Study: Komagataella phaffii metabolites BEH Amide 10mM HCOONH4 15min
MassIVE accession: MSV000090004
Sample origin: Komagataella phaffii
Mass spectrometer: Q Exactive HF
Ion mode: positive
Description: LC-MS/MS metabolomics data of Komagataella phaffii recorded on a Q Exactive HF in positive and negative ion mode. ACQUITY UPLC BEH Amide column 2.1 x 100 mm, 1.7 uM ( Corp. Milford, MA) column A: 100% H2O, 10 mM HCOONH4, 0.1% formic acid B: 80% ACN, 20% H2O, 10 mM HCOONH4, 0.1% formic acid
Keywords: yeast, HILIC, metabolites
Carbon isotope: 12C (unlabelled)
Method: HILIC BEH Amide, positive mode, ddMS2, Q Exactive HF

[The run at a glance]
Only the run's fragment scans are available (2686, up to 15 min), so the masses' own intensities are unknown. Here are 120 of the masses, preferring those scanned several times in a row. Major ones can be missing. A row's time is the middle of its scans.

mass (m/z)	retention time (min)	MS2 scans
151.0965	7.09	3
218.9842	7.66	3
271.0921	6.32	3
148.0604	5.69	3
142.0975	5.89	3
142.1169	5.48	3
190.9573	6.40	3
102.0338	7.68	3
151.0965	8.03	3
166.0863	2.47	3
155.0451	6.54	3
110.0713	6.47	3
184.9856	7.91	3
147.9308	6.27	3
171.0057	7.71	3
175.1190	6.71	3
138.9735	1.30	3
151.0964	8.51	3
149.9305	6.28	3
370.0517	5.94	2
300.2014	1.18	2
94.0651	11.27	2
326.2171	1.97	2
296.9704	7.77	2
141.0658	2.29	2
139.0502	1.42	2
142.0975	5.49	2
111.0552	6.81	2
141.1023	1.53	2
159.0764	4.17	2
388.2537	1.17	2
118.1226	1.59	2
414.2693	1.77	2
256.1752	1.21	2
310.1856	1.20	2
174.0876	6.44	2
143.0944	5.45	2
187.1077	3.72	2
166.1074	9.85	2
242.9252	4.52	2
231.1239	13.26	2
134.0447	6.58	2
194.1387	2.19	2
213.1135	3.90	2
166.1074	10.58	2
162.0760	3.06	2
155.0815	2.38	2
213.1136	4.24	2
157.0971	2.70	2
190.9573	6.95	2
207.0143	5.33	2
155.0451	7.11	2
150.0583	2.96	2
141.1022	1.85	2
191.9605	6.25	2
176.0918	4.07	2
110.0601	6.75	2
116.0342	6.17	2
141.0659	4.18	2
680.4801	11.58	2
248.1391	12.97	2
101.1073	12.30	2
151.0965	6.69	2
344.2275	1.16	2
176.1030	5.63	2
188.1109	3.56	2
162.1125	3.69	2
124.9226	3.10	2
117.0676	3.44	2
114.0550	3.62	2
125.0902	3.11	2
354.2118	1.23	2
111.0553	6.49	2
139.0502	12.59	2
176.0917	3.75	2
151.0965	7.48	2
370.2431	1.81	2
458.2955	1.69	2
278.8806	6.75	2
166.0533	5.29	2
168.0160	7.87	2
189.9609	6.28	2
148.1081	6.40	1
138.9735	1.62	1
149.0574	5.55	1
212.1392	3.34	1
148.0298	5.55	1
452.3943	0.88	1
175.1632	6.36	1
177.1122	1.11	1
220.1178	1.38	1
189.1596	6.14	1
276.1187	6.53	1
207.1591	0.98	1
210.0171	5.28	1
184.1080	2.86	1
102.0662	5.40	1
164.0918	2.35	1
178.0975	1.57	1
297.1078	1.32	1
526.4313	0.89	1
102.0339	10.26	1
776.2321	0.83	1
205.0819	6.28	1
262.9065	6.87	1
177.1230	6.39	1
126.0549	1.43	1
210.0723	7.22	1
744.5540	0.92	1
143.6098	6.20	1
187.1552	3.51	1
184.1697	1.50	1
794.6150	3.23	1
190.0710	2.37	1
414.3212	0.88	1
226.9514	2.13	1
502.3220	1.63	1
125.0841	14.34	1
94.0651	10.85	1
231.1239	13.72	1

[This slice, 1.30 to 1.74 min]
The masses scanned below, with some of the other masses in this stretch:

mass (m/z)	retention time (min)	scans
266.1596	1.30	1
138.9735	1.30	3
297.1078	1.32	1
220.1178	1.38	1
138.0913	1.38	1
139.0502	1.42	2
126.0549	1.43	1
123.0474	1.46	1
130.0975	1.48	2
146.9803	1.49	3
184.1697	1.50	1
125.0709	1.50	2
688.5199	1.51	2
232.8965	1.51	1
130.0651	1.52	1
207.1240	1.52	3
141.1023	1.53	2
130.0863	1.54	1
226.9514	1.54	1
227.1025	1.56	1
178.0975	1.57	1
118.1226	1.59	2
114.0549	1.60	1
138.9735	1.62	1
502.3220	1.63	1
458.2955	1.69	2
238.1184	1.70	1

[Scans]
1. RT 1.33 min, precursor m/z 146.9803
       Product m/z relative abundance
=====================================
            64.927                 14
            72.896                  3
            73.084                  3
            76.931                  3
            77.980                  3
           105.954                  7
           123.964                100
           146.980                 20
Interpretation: Likely magnesium adduct ion: MgC2H4N2O2Cl+. (p = 0.69)

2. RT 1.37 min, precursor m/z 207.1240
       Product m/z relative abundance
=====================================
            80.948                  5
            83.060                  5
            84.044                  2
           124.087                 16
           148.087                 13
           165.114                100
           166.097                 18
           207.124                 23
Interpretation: C10H15N4O+; most likely C10H14N4O as [M+H]+. No structure assigned. (p = 0.81).
Fragment ions: m/z 83.060 C4H7N2+; m/z 124.087 C6H10N3+ (loss of C4H5NO); m/z 148.087 C8H10N3+ (loss of C2H5NO); m/z 165.114 C8H13N4+ (loss of C2H2O); m/z 166.097 C8H12N3O+ (loss of C2H3N); m/z 207.124 C10H15N4O+ precursor

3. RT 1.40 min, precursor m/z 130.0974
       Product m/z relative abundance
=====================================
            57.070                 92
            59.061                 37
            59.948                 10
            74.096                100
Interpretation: Ion formula C5H12N3O+; adduct and structure open. (p = 0.99).
Fragment ions: m/z 57.070 C4H9+ (loss of CH3N3O); m/z 59.061 C2H7N2+ (loss of C3H5NO); m/z 74.096 C4H12N+ (loss of CN2O)

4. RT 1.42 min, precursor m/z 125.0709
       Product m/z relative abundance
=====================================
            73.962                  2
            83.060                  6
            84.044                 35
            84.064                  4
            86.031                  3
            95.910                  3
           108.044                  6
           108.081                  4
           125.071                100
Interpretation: Ion formula C6H9N2O+; adduct and structure open. (p = 1.00).
Fragment ions: m/z 83.060 C4H7N2+ (loss of C2H2O); m/z 84.044 C4H6NO+ (loss of C2H3N); m/z 108.044 C6H6NO+ (loss of NH3); m/z 125.071 C6H9N2O+ precursor

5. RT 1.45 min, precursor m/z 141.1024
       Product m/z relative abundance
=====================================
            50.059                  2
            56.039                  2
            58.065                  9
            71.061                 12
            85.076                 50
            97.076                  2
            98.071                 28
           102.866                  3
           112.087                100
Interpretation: C7H13N2O+; most likely C7H12N2O as [M+H]+. No structure assigned.

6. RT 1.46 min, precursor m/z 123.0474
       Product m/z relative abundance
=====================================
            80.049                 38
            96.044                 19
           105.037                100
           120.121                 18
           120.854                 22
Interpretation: Mass differences fit H2O to 105.037. Formula: undetermined. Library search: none.

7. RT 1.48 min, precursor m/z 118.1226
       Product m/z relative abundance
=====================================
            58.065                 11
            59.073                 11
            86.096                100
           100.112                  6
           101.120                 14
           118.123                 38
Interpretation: Ion formula C6H16NO+; adduct and structure open. (p = 1.00).
Fragment ions: m/z 58.065 C3H8N+ (loss of C3H8O); m/z 86.096 C5H12N+ (loss of CH4O); m/z 100.112 C6H14N+ (loss of H2O); m/z 118.123 C6H16NO+ precursor

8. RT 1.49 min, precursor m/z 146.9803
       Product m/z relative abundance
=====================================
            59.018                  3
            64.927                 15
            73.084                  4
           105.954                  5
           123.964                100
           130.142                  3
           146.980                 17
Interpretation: Likely magnesium adduct ion: MgC2H4N2O2Cl+. (p = 0.69)

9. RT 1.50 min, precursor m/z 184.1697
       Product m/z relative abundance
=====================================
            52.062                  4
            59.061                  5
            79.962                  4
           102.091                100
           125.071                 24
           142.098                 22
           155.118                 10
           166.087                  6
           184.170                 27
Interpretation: Low-mass fragments fit 102.091 C5H12NO+. Formula candidates: C11H22NO+ 0.08. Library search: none.

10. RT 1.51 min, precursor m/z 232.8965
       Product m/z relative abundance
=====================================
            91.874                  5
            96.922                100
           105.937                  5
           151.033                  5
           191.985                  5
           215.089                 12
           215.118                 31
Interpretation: Likely inorganic or metal-containing ion. (p = 0.65)

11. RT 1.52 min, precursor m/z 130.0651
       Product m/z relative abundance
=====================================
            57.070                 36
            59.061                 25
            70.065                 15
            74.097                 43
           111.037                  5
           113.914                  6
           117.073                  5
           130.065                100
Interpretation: Tentative composition C9H8N+.

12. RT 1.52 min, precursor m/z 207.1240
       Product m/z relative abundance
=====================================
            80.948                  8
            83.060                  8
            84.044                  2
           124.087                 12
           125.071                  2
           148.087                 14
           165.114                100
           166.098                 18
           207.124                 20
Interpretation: C10H15N4O+; most likely C10H14N4O as [M+H]+. No structure assigned. (p = 0.81).
Fragment ions: m/z 83.060 C4H7N2+; m/z 124.087 C6H10N3+ (loss of C4H5NO); m/z 148.087 C8H10N3+ (loss of C2H5NO); m/z 165.114 C8H13N4+ (loss of C2H2O); m/z 166.098 C8H12N3O+ (loss of C2H3N); m/z 207.124 C10H15N4O+ precursor

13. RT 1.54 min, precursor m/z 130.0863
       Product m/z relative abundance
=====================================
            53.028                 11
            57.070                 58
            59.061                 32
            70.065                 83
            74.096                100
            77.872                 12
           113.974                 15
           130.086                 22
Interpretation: C6H12NO2+; most likely C6H11NO2 as [M+H]+. No structure assigned. (p = 0.93).
Structure candidates for C6H11NO2 [M+H]+, most likely first: O=C(O)CC1CCCN1, p=5%; Methyl D-prolinate, COC(=O)C1CCCN1, p=5%; not listed, p=90%
Fragment ions: m/z 57.070 C4H9+ (loss of C2H3NO2); m/z 70.065 C4H8N+ (loss of C2H4O2); m/z 74.096 C4H12N+ (loss of C2O2); m/z 130.086 C6H12NO2+ precursor

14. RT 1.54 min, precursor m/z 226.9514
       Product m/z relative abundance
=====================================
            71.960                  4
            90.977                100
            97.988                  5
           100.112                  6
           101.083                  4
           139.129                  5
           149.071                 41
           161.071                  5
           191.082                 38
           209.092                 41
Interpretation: Formula: undetermined. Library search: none.

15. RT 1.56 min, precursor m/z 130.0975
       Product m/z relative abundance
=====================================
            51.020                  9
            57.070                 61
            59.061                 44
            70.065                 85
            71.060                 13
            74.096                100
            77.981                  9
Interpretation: Ion formula C5H12N3O+; adduct and structure open. (p = 0.99).
Fragment ions: m/z 57.070 C4H9+ (loss of CH3N3O); m/z 59.061 C2H7N2+ (loss of C3H5NO); m/z 70.065 C4H8N+ (loss of CH4N2O); m/z 71.060 C3H7N2+ (loss of C2H5NO); m/z 74.096 C4H12N+ (loss of CN2O)

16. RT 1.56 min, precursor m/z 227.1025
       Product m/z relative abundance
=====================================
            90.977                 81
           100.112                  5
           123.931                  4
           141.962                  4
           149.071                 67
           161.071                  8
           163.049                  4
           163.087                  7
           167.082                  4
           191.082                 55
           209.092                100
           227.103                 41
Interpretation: C10H15N2O4+; most likely C10H14N2O4 as [M+H]+. No structure assigned. (p = 0.83).
Fragment ions: m/z 149.071 C8H9N2O+ (loss of C2H6O3); m/z 161.071 C9H9N2O+; m/z 163.087 C9H11N2O+ (loss of CH2O2 + H2O); m/z 167.082 C8H11N2O2+ (loss of C2H4O2); m/z 191.082 C10H11N2O2+ (loss of 2 H2O); m/z 209.092 C10H13N2O3+ (loss of H2O); m/z 227.103 C10H15N2O4+ precursor

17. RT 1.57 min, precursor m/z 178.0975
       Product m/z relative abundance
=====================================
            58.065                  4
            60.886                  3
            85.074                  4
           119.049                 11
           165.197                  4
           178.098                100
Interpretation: C9H12N3O+; most likely C9H11N3O as [M+H]+. No structure assigned. (p = 0.89).
Fragment ions: m/z 58.065 C3H8N+; m/z 119.049 C8H7O+ (loss of CH5N3); m/z 178.098 C9H12N3O+ precursor

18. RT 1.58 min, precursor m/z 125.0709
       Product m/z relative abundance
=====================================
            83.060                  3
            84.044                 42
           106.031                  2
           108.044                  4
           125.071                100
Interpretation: Ion formula C6H9N2O+; adduct and structure open. (p = 0.99).
Fragment ions: m/z 83.060 C4H7N2+ (loss of C2H2O); m/z 84.044 C4H6NO+ (loss of C2H3N); m/z 108.044 C6H6NO+ (loss of NH3); m/z 125.071 C6H9N2O+ precursor

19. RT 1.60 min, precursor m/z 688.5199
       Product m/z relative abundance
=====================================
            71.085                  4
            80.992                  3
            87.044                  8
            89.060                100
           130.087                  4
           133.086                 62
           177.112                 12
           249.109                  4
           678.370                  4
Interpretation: C34H74NO12+; most likely C34H70O12 as [M+NH4]+. No structure assigned. (p = 0.86).
Structure candidates for C34H70O12 [M+NH4]+, most likely first: CCCCCCCCCCCCOCCOCCOCCOCCOCCOCCOCCOCCOCCOCCOCCO, p=19%; CCCCCCCCCCC(C)OCCOCCOCCOCCOCCOCCOCCOCCOCCOCCOCCO (in silico), p=4%; not listed, p=77%
Fragment ions: m/z 71.085 C5H11+; m/z 87.044 C4H7O2+; m/z 89.060 C4H9O2+; m/z 133.086 C6H13O3+; m/z 177.112 C8H17O4+

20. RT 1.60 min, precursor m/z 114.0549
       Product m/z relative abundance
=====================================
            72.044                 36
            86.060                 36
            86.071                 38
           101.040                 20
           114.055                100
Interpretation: C5H8NO2+; most likely C5H7NO2 as [M+H]+. No structure assigned. (p = 0.87).
Structure candidates for C5H7NO2 [M+H]+, most likely first: N-ethenyl-N-formylacetamide, C=CN(C=O)C(C)=O, p=14%; 1-(2,5-dihydro-1,3-oxazol-4-yl)ethanone, CC(=O)C1=NCOC1, p=6%; 5-methyl-2-methylidene-1,3-oxazolidin-4-one, C=C1NC(=O)C(C)O1, p=5%; not listed, p=75%
Fragment ions: m/z 72.044 C3H6NO+ (loss of C2H2O); m/z 86.060 C4H8NO+ (loss of CO); m/z 114.055 C5H8NO2+ precursor

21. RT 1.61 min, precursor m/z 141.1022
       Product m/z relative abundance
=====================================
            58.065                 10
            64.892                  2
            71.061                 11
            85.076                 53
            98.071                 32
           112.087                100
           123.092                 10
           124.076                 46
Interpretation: C7H13N2O+; most likely C7H12N2O as [M+H]+. No structure assigned.

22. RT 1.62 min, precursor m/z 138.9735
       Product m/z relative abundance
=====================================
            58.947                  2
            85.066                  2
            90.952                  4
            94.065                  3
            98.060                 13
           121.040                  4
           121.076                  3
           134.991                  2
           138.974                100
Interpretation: Formula: undetermined. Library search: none.

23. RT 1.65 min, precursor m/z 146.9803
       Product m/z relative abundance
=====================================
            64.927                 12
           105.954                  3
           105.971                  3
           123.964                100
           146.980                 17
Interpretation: Likely magnesium adduct ion: MgC2H4N2O2Cl+. (p = 0.69)

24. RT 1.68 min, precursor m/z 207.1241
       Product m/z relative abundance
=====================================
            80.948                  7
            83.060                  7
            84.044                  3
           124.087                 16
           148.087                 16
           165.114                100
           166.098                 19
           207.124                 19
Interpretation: Ion formula C10H15N4O+; adduct and structure open. (p = 1.00).
Fragment ions: m/z 83.060 C4H7N2+; m/z 124.087 C6H10N3+ (loss of C4H5NO); m/z 148.087 C8H10N3+ (loss of C2H5NO); m/z 165.114 C8H13N4+ (loss of C2H2O); m/z 166.098 C8H12N3O+ (loss of C2H3N); m/z 207.124 C10H15N4O+ precursor

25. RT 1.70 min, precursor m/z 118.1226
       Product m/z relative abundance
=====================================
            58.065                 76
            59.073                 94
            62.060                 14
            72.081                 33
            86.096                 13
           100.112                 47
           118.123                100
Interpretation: Likely N,N-Diethylethanolamine, CCN(CC)CCO (C6H15NO, [M+H]+). (p = 0.85).
Structure candidates for C6H15NO [M+H]+, most likely first: N,N-Diethylethanolamine, CCN(CC)CCO, p=85%; not listed, p=15%
Fragment ions: m/z 58.065 C3H8N+ (loss of C3H8O); m/z 62.060 C2H8NO+ (loss of C4H8); m/z 72.081 C4H10N+ (loss of C2H6O); m/z 86.096 C5H12N+ (loss of CH4O); m/z 100.112 C6H14N+ (loss of H2O); m/z 118.123 C6H16NO+ precursor

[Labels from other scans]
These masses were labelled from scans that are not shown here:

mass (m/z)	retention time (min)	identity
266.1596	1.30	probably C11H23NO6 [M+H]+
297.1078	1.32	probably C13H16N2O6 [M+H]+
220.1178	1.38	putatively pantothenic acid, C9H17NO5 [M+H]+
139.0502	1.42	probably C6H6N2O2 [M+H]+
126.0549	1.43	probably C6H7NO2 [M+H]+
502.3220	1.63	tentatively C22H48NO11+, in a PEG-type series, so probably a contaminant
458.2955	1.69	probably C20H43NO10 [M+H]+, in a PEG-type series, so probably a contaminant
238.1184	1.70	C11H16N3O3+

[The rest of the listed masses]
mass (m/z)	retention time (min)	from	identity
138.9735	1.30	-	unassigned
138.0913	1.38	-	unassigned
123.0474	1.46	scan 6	unassigned
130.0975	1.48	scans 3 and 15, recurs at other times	C5H12N3O+ (perhaps background, or a peak's tail)
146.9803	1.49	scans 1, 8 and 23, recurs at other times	probably a magnesium adduct ion (perhaps background, or a peak's tail)
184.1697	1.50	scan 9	unassigned
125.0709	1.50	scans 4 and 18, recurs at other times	C6H9N2O+ (perhaps background, or a peak's tail)
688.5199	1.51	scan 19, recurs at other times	probably C34H70O12 [M+NH4]+ (perhaps background, or a peak's tail)
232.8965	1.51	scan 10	probably an inorganic or metal-containing ion
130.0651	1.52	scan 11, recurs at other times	tentatively C9H8N+ (perhaps background, or a peak's tail)
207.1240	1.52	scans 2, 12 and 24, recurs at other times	probably C10H14N4O [M+H]+ (perhaps background, or a peak's tail)
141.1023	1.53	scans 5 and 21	probably C7H12N2O [M+H]+
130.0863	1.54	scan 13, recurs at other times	probably C6H11NO2 [M+H]+ (perhaps background, or a peak's tail)
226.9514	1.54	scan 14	unassigned
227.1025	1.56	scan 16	probably C10H14N2O4 [M+H]+
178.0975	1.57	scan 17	probably C9H11N3O [M+H]+
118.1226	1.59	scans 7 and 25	likely N,N-Diethylethanolamine, C6H15NO [M+H]+, usually a lab contaminant
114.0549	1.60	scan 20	probably C5H7NO2 [M+H]+
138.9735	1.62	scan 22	unassigned